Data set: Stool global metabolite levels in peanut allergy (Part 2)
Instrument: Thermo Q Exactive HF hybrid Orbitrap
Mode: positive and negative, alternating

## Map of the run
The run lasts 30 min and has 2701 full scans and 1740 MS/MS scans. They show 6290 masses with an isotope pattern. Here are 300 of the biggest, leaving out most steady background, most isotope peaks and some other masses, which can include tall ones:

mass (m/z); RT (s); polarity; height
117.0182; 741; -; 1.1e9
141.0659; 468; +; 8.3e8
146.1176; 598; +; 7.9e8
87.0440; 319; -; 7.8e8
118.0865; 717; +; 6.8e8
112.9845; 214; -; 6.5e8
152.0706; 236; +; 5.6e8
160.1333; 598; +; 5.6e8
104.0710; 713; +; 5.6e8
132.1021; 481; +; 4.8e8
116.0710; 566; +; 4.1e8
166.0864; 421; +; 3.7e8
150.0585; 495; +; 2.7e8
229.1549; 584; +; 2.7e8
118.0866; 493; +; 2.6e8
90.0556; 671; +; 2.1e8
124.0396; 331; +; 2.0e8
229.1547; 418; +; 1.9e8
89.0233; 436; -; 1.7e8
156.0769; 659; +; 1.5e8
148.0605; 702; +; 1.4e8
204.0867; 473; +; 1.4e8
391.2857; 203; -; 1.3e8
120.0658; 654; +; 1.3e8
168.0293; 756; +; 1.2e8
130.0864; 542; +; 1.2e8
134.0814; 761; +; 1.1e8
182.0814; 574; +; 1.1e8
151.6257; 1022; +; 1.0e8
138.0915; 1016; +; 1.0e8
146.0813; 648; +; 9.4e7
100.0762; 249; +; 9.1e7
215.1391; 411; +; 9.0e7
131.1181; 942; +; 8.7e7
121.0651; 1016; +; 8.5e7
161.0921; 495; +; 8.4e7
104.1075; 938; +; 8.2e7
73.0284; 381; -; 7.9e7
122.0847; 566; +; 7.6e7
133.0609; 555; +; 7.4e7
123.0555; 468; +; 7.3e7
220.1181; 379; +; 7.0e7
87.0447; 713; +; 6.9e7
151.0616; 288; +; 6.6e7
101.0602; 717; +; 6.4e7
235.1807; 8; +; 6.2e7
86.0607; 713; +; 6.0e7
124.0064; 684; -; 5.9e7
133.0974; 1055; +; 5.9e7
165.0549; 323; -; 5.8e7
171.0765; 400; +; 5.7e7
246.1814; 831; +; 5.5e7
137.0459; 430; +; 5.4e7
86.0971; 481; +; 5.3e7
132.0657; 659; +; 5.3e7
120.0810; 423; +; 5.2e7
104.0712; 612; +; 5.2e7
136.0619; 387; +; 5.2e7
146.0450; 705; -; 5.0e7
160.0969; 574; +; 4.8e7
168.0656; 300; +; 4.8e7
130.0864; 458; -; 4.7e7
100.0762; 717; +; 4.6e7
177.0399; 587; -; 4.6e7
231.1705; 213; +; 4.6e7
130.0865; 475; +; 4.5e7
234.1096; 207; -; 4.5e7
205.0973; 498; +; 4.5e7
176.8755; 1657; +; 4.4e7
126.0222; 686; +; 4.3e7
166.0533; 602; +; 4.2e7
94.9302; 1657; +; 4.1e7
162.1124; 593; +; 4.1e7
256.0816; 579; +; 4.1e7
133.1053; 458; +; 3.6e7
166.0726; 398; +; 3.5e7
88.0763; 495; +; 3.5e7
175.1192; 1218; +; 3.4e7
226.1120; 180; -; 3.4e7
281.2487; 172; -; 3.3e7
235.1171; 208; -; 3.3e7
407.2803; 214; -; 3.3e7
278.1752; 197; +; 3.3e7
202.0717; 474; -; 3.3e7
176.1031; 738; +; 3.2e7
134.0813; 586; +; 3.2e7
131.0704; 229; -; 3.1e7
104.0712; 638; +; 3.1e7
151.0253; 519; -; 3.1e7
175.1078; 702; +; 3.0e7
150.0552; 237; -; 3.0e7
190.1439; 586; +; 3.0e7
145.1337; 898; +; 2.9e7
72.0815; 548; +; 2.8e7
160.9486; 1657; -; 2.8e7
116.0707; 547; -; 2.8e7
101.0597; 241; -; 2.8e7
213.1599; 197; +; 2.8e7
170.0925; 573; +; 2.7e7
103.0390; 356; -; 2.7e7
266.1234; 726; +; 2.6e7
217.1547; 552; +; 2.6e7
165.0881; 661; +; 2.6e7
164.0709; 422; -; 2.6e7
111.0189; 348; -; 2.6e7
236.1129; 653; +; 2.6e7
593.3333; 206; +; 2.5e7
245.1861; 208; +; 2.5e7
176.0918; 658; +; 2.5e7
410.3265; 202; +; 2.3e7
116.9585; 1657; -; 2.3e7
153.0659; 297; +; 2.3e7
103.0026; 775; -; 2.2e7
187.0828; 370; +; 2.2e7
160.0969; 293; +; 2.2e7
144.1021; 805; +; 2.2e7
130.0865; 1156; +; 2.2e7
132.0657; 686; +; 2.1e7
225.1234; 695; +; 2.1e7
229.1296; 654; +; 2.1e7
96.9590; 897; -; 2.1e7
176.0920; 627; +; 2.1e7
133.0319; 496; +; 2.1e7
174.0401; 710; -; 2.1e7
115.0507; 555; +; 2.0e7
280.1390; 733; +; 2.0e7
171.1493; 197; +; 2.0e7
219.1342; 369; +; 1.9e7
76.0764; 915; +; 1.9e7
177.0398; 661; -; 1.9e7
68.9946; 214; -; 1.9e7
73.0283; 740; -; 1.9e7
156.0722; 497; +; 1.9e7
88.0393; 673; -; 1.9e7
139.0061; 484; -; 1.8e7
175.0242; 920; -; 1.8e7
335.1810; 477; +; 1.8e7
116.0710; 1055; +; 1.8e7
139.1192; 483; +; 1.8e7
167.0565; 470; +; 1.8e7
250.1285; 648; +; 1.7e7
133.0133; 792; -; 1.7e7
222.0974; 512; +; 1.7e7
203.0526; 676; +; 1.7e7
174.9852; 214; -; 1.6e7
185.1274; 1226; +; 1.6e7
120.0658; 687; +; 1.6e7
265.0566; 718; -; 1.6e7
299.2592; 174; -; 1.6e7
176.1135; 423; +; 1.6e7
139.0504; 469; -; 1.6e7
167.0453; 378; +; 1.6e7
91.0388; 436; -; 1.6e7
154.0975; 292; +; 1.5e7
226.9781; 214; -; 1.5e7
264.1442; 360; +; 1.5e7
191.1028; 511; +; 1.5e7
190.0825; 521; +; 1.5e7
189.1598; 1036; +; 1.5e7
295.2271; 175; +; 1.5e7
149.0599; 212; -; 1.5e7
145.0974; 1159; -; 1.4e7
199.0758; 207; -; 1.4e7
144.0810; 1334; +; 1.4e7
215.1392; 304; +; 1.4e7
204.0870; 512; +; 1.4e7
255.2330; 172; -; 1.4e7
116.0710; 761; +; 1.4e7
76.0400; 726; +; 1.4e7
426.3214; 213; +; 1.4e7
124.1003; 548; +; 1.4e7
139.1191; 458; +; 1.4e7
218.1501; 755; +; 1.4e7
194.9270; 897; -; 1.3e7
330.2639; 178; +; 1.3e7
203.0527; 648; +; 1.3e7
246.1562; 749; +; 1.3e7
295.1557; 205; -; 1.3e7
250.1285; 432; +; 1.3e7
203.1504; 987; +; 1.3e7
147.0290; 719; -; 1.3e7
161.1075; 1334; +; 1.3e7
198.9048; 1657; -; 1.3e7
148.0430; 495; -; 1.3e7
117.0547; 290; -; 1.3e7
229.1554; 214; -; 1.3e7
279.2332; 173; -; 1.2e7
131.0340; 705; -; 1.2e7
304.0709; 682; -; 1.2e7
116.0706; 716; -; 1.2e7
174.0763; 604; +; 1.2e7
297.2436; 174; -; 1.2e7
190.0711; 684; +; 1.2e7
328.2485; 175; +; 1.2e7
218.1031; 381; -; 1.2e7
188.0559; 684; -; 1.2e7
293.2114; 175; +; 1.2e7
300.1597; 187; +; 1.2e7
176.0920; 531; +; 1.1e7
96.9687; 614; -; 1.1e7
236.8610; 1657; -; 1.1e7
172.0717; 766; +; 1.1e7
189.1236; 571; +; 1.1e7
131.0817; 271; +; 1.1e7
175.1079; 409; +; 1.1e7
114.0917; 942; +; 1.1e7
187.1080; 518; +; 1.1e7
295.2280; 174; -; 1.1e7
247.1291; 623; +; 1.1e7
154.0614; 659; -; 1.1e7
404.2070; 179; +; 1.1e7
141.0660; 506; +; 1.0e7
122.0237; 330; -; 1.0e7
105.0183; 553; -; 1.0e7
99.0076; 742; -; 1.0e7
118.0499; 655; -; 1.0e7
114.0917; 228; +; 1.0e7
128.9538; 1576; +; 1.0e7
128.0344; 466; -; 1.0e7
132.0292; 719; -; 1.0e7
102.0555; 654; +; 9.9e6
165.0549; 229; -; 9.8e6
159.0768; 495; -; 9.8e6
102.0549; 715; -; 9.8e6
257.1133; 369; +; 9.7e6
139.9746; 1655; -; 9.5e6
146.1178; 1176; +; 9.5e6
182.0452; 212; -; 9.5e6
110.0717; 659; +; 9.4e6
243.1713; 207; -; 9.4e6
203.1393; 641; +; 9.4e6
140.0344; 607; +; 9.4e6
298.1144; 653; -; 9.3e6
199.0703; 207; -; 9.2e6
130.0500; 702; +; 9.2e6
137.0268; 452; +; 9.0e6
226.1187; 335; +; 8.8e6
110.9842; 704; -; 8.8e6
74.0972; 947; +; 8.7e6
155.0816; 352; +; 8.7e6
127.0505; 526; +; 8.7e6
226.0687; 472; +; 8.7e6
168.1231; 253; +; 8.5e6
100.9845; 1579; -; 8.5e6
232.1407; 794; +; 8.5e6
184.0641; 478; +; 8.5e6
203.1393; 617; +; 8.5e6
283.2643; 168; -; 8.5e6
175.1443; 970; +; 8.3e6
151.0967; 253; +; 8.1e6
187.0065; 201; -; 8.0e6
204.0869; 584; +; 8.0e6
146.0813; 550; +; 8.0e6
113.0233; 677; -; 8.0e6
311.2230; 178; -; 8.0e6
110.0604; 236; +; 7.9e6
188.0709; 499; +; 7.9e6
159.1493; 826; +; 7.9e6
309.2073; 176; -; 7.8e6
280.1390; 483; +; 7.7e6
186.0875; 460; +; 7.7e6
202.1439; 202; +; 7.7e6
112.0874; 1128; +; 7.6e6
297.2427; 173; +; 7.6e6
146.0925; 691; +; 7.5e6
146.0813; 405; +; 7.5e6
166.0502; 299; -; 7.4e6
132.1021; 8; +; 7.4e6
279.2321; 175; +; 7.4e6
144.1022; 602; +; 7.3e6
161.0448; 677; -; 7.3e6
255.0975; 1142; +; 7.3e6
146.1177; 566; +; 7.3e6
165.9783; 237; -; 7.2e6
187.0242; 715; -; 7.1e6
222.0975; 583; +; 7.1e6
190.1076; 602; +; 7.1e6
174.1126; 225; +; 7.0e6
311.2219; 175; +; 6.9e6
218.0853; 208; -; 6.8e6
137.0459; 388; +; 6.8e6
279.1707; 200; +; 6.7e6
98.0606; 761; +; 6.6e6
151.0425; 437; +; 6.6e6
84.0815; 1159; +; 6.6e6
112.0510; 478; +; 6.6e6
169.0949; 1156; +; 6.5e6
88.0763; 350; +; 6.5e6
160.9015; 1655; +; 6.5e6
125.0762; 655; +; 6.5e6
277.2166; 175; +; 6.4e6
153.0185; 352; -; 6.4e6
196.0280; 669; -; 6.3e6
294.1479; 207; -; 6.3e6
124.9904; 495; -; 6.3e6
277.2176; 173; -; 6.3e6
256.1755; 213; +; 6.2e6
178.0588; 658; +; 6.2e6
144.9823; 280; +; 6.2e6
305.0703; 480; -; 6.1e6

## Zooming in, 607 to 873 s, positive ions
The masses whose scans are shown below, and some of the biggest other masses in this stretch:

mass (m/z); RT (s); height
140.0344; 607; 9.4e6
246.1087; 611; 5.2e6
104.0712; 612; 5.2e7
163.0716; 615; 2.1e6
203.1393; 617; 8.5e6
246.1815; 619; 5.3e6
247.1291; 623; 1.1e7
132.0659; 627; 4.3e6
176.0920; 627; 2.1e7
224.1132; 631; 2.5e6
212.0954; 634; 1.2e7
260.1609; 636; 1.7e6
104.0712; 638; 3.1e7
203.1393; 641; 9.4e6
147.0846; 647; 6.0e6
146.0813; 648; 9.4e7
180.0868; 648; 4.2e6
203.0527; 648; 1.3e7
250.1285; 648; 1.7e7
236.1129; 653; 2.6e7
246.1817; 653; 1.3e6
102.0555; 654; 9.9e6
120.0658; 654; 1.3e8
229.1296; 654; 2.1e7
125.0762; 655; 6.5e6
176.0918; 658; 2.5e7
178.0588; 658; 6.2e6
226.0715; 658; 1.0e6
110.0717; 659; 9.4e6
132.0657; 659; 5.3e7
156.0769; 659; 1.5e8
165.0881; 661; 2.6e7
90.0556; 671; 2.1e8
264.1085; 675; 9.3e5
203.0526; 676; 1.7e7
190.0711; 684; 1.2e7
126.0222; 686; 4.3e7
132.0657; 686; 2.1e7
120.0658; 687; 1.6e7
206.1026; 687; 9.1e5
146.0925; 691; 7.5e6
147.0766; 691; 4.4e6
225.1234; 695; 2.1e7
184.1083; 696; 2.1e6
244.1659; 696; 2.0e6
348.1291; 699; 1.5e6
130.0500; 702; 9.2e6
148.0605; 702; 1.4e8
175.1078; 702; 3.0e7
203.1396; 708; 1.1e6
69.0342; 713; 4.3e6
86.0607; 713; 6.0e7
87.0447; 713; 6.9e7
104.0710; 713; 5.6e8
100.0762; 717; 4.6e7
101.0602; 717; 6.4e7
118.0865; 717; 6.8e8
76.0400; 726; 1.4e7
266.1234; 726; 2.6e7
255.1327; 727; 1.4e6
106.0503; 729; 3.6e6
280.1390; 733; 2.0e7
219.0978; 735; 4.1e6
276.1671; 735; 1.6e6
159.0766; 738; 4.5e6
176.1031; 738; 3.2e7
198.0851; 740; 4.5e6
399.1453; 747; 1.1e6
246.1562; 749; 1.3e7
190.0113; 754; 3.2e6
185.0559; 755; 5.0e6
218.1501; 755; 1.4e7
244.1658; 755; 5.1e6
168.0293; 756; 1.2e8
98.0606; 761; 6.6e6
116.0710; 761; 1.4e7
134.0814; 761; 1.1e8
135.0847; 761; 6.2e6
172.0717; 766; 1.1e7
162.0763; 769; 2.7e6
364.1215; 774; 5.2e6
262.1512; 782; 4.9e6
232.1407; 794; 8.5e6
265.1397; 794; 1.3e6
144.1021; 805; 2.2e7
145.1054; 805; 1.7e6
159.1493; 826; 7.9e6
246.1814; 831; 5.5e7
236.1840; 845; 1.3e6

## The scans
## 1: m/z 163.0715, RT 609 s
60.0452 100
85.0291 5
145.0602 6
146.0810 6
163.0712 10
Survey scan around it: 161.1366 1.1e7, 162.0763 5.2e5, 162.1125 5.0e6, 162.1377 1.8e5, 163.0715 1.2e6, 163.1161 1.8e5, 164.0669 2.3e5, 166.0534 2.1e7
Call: Likely Serylglycine, NC(CO)C(=O)NCC(=O)O or a close isomer (C5H10N2O4, [M+H]+). Estimated probability 0.71.
Peak formulas, by exact mass: 163.0712 precursor; 145.0602 C5H9N2O3+ loss of H2O; 85.0291 C4H5O2+ loss of CH6N2O2; 60.0452 C2H6NO+

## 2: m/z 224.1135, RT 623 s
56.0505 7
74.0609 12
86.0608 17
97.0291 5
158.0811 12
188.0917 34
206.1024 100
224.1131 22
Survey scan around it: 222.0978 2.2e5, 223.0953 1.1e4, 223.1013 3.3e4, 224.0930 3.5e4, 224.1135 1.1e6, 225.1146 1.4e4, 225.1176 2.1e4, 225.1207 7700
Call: Likely formula C8H17NO6 ([M+H]+, ion C8H18NO6+). Estimated probability 0.99.
Candidates for C8H17NO6 [M+H]+, with the chance of each: O=CC(NCCO)C(O)C(O)C(O)CO (in silico), p=0.12; 3-(2-hydroxyethylamino)-6-(hydroxymethyl)oxane-2,4,5-triol, OCCNC1C(O)OC(CO)C(O)C1O, p=0.07; OCCNCC1OC(O)(CO)C(O)C1O, p=0.04; something else, p=0.77
Peak formulas, by exact mass: 224.1131 precursor; 206.1024 C8H16NO5+ loss of H2O; 188.0917 C8H14NO4+ loss of 2 H2O; 158.0811 C7H12NO3+; 97.0291 C5H5O2+; 86.0608 C4H8NO+; 74.0609 C3H8NO+; 56.0505 C3H6N+

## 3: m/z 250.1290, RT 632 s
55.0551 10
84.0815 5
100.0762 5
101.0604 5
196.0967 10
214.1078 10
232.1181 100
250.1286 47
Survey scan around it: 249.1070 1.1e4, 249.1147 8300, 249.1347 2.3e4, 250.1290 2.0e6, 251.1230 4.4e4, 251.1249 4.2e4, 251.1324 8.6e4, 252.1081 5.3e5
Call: Level 3: related to the [M+H]+ ion of a known compound, CCNC(C=O)C(O)C(O)C(O)CO, with +C2H2O (+42.0106 Da). So [M+H]+ of C10H19NO6. The formula is firmer than the structure.
Peak formulas, by exact mass: 250.1286 precursor; 232.1181 C10H18NO5+ loss of H2O; 214.1078 C10H16NO4+ loss of 2 H2O; 196.0967 C10H14NO3+ loss of 3 H2O; 100.0762 C5H10NO+; 84.0815 C5H10N+

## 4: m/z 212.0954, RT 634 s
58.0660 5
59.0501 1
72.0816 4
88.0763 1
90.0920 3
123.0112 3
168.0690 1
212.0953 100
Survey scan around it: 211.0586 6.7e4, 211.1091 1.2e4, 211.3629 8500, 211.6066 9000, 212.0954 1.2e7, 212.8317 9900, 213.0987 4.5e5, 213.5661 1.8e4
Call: Ion formula C7H18NO4S+; adduct and structure open. Estimated probability 1.00.
Peak formulas, by exact mass: 212.0953 precursor; 168.0690 C5H14NO3S+ loss of C2H4O; 123.0112 C3H7O3S+ loss of C4H11NO; 90.0920 C4H12NO+; 88.0763 C4H10NO+; 72.0816 C4H10N+; 59.0501 C3H7O+; 58.0660 C3H8N+

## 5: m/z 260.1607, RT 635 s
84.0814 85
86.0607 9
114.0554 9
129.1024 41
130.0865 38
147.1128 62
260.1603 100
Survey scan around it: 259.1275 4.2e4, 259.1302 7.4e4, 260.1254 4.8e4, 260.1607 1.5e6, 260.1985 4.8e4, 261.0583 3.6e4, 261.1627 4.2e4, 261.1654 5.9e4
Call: Likely formula C11H21N3O4 ([M+H]+, ion C11H22N3O4+). Estimated probability 0.99. Likely class: Carboxylic acids and derivatives.
Candidates for C11H21N3O4 [M+H]+, with the chance of each: CC(=O)NC(C)C(=O)NC(CCCCN)C(=O)O (in silico), p=0.16; something else, p=0.84
Peak formulas, by exact mass: 260.1603 precursor; 147.1128 C6H15N2O2+; 130.0865 C6H12NO2+; 129.1024 C6H13N2O+; 114.0554 C5H8NO2+; 86.0607 C4H8NO+; 84.0814 C5H10N+

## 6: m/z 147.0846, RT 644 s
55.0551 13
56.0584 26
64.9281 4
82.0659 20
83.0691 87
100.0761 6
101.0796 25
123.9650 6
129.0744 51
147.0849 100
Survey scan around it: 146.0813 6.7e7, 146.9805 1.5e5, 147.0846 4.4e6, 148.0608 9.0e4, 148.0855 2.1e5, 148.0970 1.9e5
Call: Ion formula C6H12NO3+; adduct and structure open. The selected precursor is its M+1 isotope peak.

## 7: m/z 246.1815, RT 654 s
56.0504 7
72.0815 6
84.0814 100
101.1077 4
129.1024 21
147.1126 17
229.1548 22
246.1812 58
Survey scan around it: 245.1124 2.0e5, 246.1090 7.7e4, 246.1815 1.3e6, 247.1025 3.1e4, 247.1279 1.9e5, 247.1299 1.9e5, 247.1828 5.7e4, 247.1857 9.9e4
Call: Likely formula C11H23N3O3 ([M+H]+, ion C11H24N3O3+). Estimated probability 0.99. Likely class: Carboxylic acids and derivatives.
Peak formulas, by exact mass: 246.1812 precursor; 229.1548 C11H21N2O3+ loss of NH3; 147.1126 C6H15N2O2+ loss of C5H9NO; 129.1024 C6H13N2O+; 101.1077 C5H13N2+; 84.0814 C5H10N+; 72.0815 C4H10N+; 56.0504 C3H6N+

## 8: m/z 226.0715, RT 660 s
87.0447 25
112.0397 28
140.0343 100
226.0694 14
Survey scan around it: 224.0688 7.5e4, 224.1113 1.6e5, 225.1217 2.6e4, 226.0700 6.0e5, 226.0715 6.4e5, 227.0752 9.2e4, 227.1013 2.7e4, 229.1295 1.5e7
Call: Likely formula C10H11NO5 ([M+H]+, ion C10H12NO5+). Estimated probability 0.98.
Candidates for C10H11NO5 [M+H]+, with the chance of each: O=C(O)CCCOC(=O)c1cccnc1O (in silico), p=0.14; something else, p=0.86
Peak formulas, by exact mass: 226.0694 precursor; 140.0343 C6H6NO3+ loss of C4H6O2; 112.0397 C5H6NO2+; 87.0447 C4H7O2+

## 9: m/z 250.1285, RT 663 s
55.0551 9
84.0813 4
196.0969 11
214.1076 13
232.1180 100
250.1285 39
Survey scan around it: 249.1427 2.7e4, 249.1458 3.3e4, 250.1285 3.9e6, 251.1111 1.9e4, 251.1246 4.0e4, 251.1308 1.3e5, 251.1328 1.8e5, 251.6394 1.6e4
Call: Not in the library, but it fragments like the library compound (CCNC(C=O)C(O)C(O)C(O)CO) offset by +42.0106 = +C2H2O. Likely C10H19NO6, observed as [M+H]+. The scaffold is a hypothesis.
Peak formulas, by exact mass: 250.1285 precursor; 232.1180 C10H18NO5+ loss of H2O; 214.1076 C10H16NO4+ loss of 2 H2O; 196.0969 C10H14NO3+ loss of 3 H2O; 84.0813 C5H10N+

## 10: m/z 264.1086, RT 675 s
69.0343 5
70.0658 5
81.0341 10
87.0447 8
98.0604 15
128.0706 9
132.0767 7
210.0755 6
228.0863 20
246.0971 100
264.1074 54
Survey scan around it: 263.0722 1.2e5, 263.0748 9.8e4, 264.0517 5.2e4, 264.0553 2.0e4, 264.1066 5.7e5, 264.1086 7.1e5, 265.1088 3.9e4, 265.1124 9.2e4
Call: Likely formula C10H17NO7 ([M+H]+, ion C10H18NO7+). Estimated probability 0.94.
Peak formulas, by exact mass: 264.1074 precursor; 246.0971 C10H16NO6+ loss of H2O; 228.0863 C10H14NO5+ loss of 2 H2O; 128.0706 C6H10NO2+; 98.0604 C5H8NO+; 87.0447 C4H7O2+; 81.0341 C5H5O+; 70.0658 C4H8N+; 69.0343 C4H5O+

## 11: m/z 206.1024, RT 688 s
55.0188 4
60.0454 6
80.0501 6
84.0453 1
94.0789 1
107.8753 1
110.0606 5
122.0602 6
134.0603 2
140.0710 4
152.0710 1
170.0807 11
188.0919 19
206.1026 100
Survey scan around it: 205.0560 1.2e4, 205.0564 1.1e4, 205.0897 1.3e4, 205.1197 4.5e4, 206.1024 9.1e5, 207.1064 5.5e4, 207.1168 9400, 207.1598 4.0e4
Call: Likely formula C8H15NO5 ([M+H]+, ion C8H16NO5+). Estimated probability 0.95.
Candidates for C8H15NO5 [M+H]+, with the chance of each: Casuarine, OCC1C(O)C(O)C2C(O)C(O)CN12, p=0.13; uniflorine A, OC1CN2CC(O)C(O)C2C(O)C1O, p=0.04; something else, p=0.83
Peak formulas, by exact mass: 206.1026 precursor; 188.0919 C8H14NO4+ loss of H2O; 170.0807 C8H12NO3+ loss of 2 H2O; 152.0710 C8H10NO2+ loss of 3 H2O; 140.0710 C7H10NO2+; 134.0603 C8H8NO+; 122.0602 C7H8NO+; 110.0606 C6H8NO+; 84.0453 C4H6NO+; 80.0501 C5H6N+; 60.0454 C2H6NO+; 55.0188 C3H3O+

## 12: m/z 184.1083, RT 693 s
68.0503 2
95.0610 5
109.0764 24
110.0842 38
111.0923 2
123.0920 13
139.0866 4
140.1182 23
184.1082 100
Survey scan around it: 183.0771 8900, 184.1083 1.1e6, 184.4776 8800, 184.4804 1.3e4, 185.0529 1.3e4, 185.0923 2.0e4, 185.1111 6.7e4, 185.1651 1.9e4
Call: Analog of 1-Methyl-L-histidine (Cn1cnc(CC(N)C(=O)O)c1); mass difference +14.0157, +CH2. That gives C8H13N3O2 ([M+H]+). Probably one more CH2 (methylated form or homolog); the site is not known. The link is tentative.
Peak formulas, by exact mass: 184.1082 precursor; 140.1182 C7H14N3+ loss of CO2; 139.0866 C7H11N2O+ loss of CH3NO; 123.0920 C7H11N2+ loss of CH3NO2; 111.0923 C6H11N2+ loss of C2H3NO2; 109.0764 C6H9N2+ loss of C2H5NO2; 95.0610 C5H7N2+ loss of C3H7NO2; 68.0503 C4H6N+

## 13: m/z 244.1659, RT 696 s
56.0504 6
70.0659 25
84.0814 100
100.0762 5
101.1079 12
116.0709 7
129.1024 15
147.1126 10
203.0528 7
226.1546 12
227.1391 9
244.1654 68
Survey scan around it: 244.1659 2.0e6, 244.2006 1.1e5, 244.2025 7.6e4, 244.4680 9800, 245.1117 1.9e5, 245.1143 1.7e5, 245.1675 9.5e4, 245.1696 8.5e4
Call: C11H21N3O3, [M+H]+: Lysylproline or an isomer (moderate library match). OC(=O)C1CCCN1C(=O)C(N)CCCCN.
Peak formulas, by exact mass: 244.1654 precursor; 227.1391 C11H19N2O3+ loss of NH3; 226.1546 C11H20N3O2+ loss of H2O; 147.1126 C6H15N2O2+ loss of C5H7NO; 129.1024 C6H13N2O+; 116.0709 C5H10NO2+; 101.1079 C5H13N2+; 100.0762 C5H10NO+; 84.0814 C5H10N+; 70.0659 C4H8N+; 56.0504 C3H6N+

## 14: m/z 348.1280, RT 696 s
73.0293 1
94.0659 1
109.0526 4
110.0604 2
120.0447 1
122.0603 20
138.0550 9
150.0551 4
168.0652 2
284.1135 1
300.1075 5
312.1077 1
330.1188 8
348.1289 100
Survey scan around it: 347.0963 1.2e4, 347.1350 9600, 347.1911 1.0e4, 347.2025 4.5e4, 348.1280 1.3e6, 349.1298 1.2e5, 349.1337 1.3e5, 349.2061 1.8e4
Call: Tentative composition C14H22NO9+. Estimated probability 0.62.
Candidates for C14H21NO9 [M+H]+, with the chance of each: OCC(O)C(O)c1ccc(OC2OC(CO)C(O)C(O)C2O)cn1 (in silico), p=0.10; something else, p=0.90
Peak formulas, by exact mass: 348.1289 precursor; 330.1188 C14H20NO8+ loss of H2O; 312.1077 C14H18NO7+ loss of 2 H2O; 300.1075 C13H18NO7+ loss of CH4O2; 284.1135 C13H18NO6+ loss of CH2O2 + H2O; 168.0652 C8H10NO3+; 150.0551 C8H8NO2+; 138.0550 C7H8NO2+; 122.0603 C7H8NO+; 120.0447 C7H6NO+; 110.0604 C6H8NO+; 109.0526 C6H7NO+•; 94.0659 C6H8N+; 73.0293 C3H5O2+

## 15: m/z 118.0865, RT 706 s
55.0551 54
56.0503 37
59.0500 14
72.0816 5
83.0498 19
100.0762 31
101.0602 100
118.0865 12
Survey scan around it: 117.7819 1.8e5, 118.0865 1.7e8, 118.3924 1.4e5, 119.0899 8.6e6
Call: Tentative: 5-aminopentanoate (C5H11NO2, [M+H]+), NCCCCC(=O)O, or a close isomer. Could also be 3-Amino-2,2-dimethylpropanoic acid (CC(C)(CN)C(=O)O).
Peak formulas, by exact mass: 118.0865 precursor; 101.0602 C5H9O2+ loss of NH3; 100.0762 C5H10NO+ loss of H2O; 83.0498 C5H7O+ loss of H2O + NH3; 72.0816 C4H10N+ loss of CH2O2; 59.0500 C3H7O+ loss of C2H5NO; 56.0503 C3H6N+ loss of C2H6O2; 55.0551 C4H7+ loss of CH5NO2

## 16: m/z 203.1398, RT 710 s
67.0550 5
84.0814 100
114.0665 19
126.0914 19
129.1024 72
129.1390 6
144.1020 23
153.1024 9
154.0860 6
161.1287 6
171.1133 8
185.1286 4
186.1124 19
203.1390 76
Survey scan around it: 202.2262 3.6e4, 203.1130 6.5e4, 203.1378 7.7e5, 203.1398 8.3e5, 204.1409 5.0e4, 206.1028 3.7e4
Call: Likely formula C9H18N2O3 ([M+H]+, ion C9H19N2O3+). Estimated probability 0.88. The spectrum may be mixed.
Candidates for C9H18N2O3 [M+H]+, with the chance of each: N(alpha)-acetyl-lysine methyl ester, COC(=O)C(CCCCN)NC(C)=O, p=0.47; something else, p=0.53
Peak formulas, by exact mass: 203.1390 precursor; 186.1124 C9H16NO3+ loss of NH3; 185.1286 C9H17N2O2+ loss of H2O; 171.1133 C8H15N2O2+ loss of CH4O; 161.1287 C7H17N2O2+ loss of C2H2O; 154.0860 C8H12NO2+; 153.1024 C8H13N2O+; 144.1020 C7H14NO2+ loss of C2H5NO; 129.1390 C7H17N2+ loss of C2H2O3; 129.1024 C6H13N2O+ loss of C3H6O2; 126.0914 C7H12NO+ loss of C2H7NO2; 84.0814 C5H10N+; 67.0550 C5H7+

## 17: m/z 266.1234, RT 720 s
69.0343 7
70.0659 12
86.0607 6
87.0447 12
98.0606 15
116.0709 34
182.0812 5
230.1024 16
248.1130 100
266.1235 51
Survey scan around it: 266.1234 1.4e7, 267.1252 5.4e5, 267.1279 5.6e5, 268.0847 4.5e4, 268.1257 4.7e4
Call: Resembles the [M+H]+ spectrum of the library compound (CC(NC(C=O)C(O)C(O)C(O)CO)C(O)O, m/z 254.1234); the precursor differs by +C. Ion C10H20NO7+, neutral C10H19NO7. The link is tentative.
Peak formulas, by exact mass: 266.1235 precursor; 248.1130 C10H18NO6+ loss of H2O; 230.1024 C10H16NO5+ loss of 2 H2O; 182.0812 C9H12NO3+; 116.0709 C5H10NO2+; 98.0606 C5H8NO+; 86.0607 C4H8NO+

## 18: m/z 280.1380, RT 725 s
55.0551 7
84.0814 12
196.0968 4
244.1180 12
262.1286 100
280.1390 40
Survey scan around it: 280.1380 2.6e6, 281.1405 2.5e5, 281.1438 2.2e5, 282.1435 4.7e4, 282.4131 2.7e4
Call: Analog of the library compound (CC(CO)NC(C=O)C(O)C(O)C(O)CO); mass difference +42.0106, +C2H2O. That gives C11H21NO7 ([M+H]+). The scaffold is a hypothesis.
Peak formulas, by exact mass: 280.1390 precursor; 262.1286 C11H20NO6+ loss of H2O; 244.1180 C11H18NO5+ loss of 2 H2O; 196.0968 C10H14NO3+; 84.0814 C5H10N+

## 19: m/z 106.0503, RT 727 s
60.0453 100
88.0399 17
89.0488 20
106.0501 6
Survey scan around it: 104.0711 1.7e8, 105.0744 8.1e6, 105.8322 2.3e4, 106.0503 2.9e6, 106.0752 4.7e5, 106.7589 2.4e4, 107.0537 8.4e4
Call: [M+H]+ of C3H7NO3: SERINE, NC(CO)C(=O)O. Estimated probability 0.90. Likely class: Carboxylic acids and derivatives.
Candidates for C3H7NO3 [M+H]+, with the chance of each: SERINE, NC(CO)C(=O)O, p=0.90; something else, p=0.10
Peak formulas, by exact mass: 106.0501 precursor; 88.0399 C3H6NO2+ loss of H2O; 60.0453 C2H6NO+ loss of CH2O2

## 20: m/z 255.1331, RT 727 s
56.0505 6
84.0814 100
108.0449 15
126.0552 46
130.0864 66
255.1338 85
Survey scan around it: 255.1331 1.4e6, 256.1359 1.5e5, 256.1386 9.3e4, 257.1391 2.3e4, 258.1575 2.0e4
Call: Likely formula C12H18N2O4 ([M+H]+, ion C12H19N2O4+). Estimated probability 0.73.
Candidates, with the chance of each: NC(CCCC[n+]1cc(O)cc(CO)c1)C(=O)O as [M]+, p=0.12; Pyridosine, Cc1cc(=O)c(O)cn1CCCCC(N)C(=O)O as [M+H]+, p=0.10; Cc1c(O)c(=O)ccn1CCCCC(N)C(=O)O as [M+H]+, p=0.04; something else, p=0.74
Peak formulas, by exact mass: 255.1338 precursor; 130.0864 C6H12NO2+; 126.0552 C6H8NO2+; 108.0449 C6H6NO+; 84.0814 C5H10N+; 56.0505 C3H6N+

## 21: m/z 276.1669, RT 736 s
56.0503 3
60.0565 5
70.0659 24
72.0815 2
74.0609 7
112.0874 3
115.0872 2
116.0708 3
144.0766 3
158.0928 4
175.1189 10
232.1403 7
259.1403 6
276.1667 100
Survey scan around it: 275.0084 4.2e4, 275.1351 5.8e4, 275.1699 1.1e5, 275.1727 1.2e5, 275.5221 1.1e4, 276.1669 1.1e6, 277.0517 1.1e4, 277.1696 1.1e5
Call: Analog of Valylarginine (CC(C)C(N)C(=O)NC(CCCN=C(N)N)C(=O)O); mass difference +1.9793, +O -CH2. So [M+H]+ of C10H21N5O4. Treat the relationship as a lead only.
Peak formulas, by exact mass: 276.1667 precursor; 259.1403 C10H19N4O4+ loss of NH3; 175.1189 C6H15N4O2+; 158.0928 C6H12N3O2+; 144.0766 C5H10N3O2+; 116.0708 C5H10NO2+; 115.0872 C5H11N2O+; 112.0874 C5H10N3+; 74.0609 C3H8NO+; 72.0815 C4H10N+; 70.0659 C4H8N+

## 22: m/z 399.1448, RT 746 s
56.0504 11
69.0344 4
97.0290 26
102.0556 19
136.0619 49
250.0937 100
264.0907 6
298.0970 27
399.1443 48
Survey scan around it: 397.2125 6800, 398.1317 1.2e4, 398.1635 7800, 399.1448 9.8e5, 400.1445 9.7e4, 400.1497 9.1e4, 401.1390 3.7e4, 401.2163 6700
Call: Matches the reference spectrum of S-adenosyl-L-methionine. Formula C15H23N6O5S, ion [M]+, structure C[S+](CCC(N)C(=O)O)CC1OC(n2cnc3c(N)ncnc32)C(O)C1O.
Peak formulas, by exact mass: 399.1443 precursor; 298.0970 C11H16N5O3S+; 264.0907 C10H18NO5S+; 250.0937 C10H12N5O3+; 136.0619 C5H6N5+ protonated adenine; 102.0556 C4H8NO2+; 97.0290 C5H5O2+; 69.0344 C4H5O+; 56.0504 C3H6N+

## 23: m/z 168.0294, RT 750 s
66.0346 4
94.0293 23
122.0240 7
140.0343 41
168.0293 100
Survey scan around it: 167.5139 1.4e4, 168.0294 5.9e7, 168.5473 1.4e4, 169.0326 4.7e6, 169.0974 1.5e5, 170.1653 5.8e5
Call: C7H5NO4, seen as [M+H]+. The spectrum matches 2,6-Pyridinedicarboxylic acid, O=C(O)c1cccc(C(=O)O)n1 (MSI level 2).
Peak formulas, by exact mass: 168.0293 precursor; 140.0343 C6H6NO3+ loss of CO; 122.0240 C6H4NO2+ loss of CH2O2; 94.0293 C5H4NO+ loss of C2H2O3; 66.0346 C4H4N+

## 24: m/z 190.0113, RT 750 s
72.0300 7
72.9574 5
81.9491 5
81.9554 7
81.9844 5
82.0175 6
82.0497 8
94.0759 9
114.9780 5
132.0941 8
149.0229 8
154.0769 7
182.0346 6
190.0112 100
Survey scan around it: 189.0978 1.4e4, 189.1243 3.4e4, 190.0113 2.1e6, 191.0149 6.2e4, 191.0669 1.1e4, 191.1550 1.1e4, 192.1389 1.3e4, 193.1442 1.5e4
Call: Elutes with scan 23, and the two masses fit one molecule, C7H5NO4, as [M+H]+ there and [M+Na]+ here. So this ion is probably C7H5NNaO4+.

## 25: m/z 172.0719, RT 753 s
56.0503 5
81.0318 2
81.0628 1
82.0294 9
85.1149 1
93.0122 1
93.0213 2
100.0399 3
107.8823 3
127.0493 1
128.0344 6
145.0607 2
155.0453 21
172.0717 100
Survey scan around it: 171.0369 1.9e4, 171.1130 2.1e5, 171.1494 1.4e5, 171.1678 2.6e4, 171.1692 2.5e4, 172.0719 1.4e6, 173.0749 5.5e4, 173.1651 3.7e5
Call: Ion formula C6H10N3O3+; adduct and structure open. Estimated probability 0.99.
Peak formulas, by exact mass: 172.0717 precursor; 155.0453 C6H7N2O3+ loss of NH3; 145.0607 C5H9N2O3+ loss of HCN; 128.0344 C5H6NO3+ loss of CH4N2; 100.0399 C4H6NO2+ loss of C2H4N2O; 82.0294 C4H4NO+ loss of C2H6N2O2; 56.0503 C3H6N+

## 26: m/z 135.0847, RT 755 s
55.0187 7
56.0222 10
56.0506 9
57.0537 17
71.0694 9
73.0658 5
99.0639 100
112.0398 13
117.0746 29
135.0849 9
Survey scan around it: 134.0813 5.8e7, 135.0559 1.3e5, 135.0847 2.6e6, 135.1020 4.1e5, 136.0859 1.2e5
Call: Ion formula C5H12NO3+; adduct and structure open. The selected precursor is its M+1 isotope peak.

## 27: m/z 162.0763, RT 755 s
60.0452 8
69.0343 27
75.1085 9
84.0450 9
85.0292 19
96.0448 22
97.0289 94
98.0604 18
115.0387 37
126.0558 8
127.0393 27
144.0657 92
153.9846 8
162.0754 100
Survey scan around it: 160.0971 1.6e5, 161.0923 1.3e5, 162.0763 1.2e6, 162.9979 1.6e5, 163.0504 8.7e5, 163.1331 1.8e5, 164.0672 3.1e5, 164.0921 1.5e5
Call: Ion formula C6H12NO4+; adduct and structure open. Estimated probability 1.00.
Peak formulas, by exact mass: 162.0754 precursor; 144.0657 C6H10NO3+ loss of H2O; 127.0393 C6H7O3+ loss of H2O + NH3; 126.0558 C6H8NO2+ loss of 2 H2O; 115.0387 C5H7O3+ loss of CH5NO; 98.0604 C5H8NO+ loss of CH2O2 + H2O; 97.0289 C5H5O2+; 96.0448 C5H6NO+; 85.0292 C4H5O2+ loss of C2H7NO2; 84.0450 C4H6NO+ loss of C2H6O3; 69.0343 C4H5O+ loss of C2H7NO3; 60.0452 C2H6NO+

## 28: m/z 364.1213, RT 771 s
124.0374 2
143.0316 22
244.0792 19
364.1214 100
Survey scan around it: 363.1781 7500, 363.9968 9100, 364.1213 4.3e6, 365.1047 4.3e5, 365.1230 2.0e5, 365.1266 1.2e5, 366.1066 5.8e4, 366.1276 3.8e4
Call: Likely formula C12H23NO10 ([M+Na]+, ion C12H23NNaO10+). Estimated probability 0.99.
Peak formulas, by exact mass: 364.1214 precursor; 244.0792 C8H15NNaO6+; 143.0316 C4H8NaO4+; 124.0374 C4H7NNaO2+

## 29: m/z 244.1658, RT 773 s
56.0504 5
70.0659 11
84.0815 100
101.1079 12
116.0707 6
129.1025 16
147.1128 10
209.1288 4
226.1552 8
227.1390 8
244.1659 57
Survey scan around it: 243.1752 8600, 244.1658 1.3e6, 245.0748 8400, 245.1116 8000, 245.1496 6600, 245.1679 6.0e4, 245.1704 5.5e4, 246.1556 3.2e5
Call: [M+H]+ of C11H21N3O3. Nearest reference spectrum Lysylproline, NCCCCC(N)C(=O)N1CCCC1C(=O)O; the fit is partial, so an isomer is as likely.
Peak formulas, by exact mass: 244.1659 precursor; 227.1390 C11H19N2O3+ loss of NH3; 226.1552 C11H20N3O2+ loss of H2O; 209.1288 C11H17N2O2+ loss of H2O + NH3; 147.1128 C6H15N2O2+ loss of C5H7NO; 129.1025 C6H13N2O+; 116.0707 C5H10NO2+; 101.1079 C5H13N2+; 84.0815 C5H10N+; 70.0659 C4H8N+; 56.0504 C3H6N+

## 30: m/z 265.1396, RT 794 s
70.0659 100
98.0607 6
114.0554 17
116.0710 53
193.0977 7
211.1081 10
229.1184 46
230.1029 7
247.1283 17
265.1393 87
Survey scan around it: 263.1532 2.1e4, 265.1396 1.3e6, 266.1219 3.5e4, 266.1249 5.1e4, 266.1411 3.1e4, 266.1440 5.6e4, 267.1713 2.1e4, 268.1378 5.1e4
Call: Likely formula C10H20N2O6 ([M+H]+, ion C10H21N2O6+). Estimated probability 0.96. Likely class: Carboxylic acids and derivatives.
Peak formulas, by exact mass: 265.1393 precursor; 230.1029 C10H16NO5+ loss of H2O + NH3; 229.1184 C10H17N2O4+ loss of 2 H2O; 211.1081 C10H15N2O3+ loss of 3 H2O; 193.0977 C10H13N2O2+; 116.0710 C5H10NO2+; 114.0554 C5H8NO2+; 98.0607 C5H8NO+; 70.0659 C4H8N+

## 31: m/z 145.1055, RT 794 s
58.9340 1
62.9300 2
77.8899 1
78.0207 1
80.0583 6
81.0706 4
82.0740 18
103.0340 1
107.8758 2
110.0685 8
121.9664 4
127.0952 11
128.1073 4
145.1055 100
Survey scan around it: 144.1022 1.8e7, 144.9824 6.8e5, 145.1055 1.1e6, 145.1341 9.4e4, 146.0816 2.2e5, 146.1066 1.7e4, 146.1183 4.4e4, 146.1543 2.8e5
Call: Neutral losses: H2O to 127.0952, H2O + NH3 to 110.0685. No confident formula. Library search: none.

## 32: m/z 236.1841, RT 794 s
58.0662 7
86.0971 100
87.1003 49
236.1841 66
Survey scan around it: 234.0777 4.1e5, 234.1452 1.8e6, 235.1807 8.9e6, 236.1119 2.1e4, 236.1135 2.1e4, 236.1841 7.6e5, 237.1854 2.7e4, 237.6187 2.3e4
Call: Likely formula C14H22N2O ([M+H]+, ion C14H23N2O+). The selected precursor is its M+1 isotope peak. Estimated probability 0.92.

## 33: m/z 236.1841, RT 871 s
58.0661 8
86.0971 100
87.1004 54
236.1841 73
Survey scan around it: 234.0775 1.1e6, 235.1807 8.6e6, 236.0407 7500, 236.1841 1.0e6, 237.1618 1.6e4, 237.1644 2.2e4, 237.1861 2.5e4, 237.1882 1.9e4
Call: Likely formula C14H22N2O ([M+H]+, ion C14H23N2O+). The selected precursor is its M+1 isotope peak. Estimated probability 0.92.

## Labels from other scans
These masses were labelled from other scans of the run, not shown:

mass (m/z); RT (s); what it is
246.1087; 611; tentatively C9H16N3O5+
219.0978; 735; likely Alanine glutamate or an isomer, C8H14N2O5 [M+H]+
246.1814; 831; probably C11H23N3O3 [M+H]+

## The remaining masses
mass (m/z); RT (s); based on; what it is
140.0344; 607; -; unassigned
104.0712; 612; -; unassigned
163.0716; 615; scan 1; likely Serylglycine or an isomer, C5H10N2O4 [M+H]+
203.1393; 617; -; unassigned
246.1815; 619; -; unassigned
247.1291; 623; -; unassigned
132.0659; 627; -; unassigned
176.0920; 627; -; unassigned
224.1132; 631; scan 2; probably C8H17NO6 [M+H]+
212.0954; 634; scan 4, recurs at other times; C7H18NO4S+ (perhaps background, or a peak's tail)
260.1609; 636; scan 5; probably C11H21N3O4 [M+H]+
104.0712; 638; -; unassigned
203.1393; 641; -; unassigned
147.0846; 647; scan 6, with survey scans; probably an isotope peak of 146.0813
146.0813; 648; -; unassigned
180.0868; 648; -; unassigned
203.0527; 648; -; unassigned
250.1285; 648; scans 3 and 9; probably C10H19NO6 [M+H]+
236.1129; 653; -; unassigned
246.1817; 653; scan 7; probably C11H23N3O3 [M+H]+
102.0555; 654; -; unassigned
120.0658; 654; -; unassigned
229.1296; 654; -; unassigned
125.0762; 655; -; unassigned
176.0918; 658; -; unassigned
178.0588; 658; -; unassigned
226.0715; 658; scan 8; probably C10H11NO5 [M+H]+
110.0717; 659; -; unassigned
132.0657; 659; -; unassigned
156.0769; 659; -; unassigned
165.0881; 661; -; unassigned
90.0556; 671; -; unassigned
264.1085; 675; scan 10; probably C10H17NO7 [M+H]+
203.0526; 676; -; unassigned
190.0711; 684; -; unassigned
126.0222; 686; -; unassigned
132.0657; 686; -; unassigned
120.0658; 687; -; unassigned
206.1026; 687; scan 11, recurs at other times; probably C8H15NO5 [M+H]+ (perhaps background, or a peak's tail)
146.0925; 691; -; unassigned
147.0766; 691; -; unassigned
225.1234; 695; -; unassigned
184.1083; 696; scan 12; probably C8H13N3O2 [M+H]+
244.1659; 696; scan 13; tentatively Lysylproline or an isomer, C11H21N3O3 [M+H]+
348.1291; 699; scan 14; tentatively C14H22NO9+
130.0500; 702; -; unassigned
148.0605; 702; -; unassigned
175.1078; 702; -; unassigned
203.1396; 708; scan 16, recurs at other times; probably C9H18N2O3 [M+H]+ (the spectrum may be mixed) (perhaps background, or a peak's tail)
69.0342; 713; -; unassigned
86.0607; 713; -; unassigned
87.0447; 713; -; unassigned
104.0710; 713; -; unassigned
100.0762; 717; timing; probably [M+H-H2O]+ of the molecule that gives 118.0865 (tentatively 5-aminopentanoate or an isomer)
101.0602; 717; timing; probably [M+H-NH3]+ of the molecule that gives 118.0865 (tentatively 5-aminopentanoate or an isomer)
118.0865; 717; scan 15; tentatively 5-aminopentanoate or an isomer, C5H11NO2 [M+H]+
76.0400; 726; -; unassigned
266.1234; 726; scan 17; probably C10H19NO7 [M+H]+
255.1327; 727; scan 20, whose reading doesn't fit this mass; unassigned
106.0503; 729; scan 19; SERINE, C3H7NO3 [M+H]+
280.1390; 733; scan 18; probably C11H21NO7 [M+H]+
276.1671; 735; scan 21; probably C10H21N5O4 [M+H]+
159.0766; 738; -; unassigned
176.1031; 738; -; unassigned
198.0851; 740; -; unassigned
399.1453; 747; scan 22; putatively S-adenosyl-L-methionine, C15H23N6O5S [M]+
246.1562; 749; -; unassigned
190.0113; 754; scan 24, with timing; probably [M+Na]+ of the molecule that gives 168.0293 (putatively 2,6-Pyridinedicarboxylic acid)
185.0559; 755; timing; probably [M+NH4]+ of the molecule that gives 168.0293 (putatively 2,6-Pyridinedicarboxylic acid)
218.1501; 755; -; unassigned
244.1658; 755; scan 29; tentatively Lysylproline or an isomer, C11H21N3O3 [M+H]+
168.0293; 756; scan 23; putatively 2,6-Pyridinedicarboxylic acid, C7H5NO4 [M+H]+
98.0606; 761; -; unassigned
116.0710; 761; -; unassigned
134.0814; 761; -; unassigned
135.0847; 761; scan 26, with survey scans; probably an isotope peak of 134.0814
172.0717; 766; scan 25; C6H10N3O3+
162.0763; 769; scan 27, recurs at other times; C6H12NO4+ (perhaps background, or a peak's tail)
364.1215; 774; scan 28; probably C12H23NO10 [M+Na]+
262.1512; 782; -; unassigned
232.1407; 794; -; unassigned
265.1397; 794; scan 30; probably C10H20N2O6 [M+H]+
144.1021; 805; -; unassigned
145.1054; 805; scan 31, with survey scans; probably an isotope peak of 144.1021
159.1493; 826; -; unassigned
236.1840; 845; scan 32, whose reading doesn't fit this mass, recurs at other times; unassigned (perhaps background, or a peak's tail)

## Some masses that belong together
- At 717 s, 3 masses probably come from one molecule, tentatively 5-aminopentanoate or an isomer (C5H11NO2): 118.0865 [M+H]+, 100.0762 [M+H-H2O]+ and 101.0602 [M+H-NH3]+.
- At 756 s, 3 masses probably come from one molecule, putatively 2,6-Pyridinedicarboxylic acid (C7H5NO4): 168.0293 [M+H]+, 190.0113 [M+Na]+ and 185.0559 [M+NH4]+.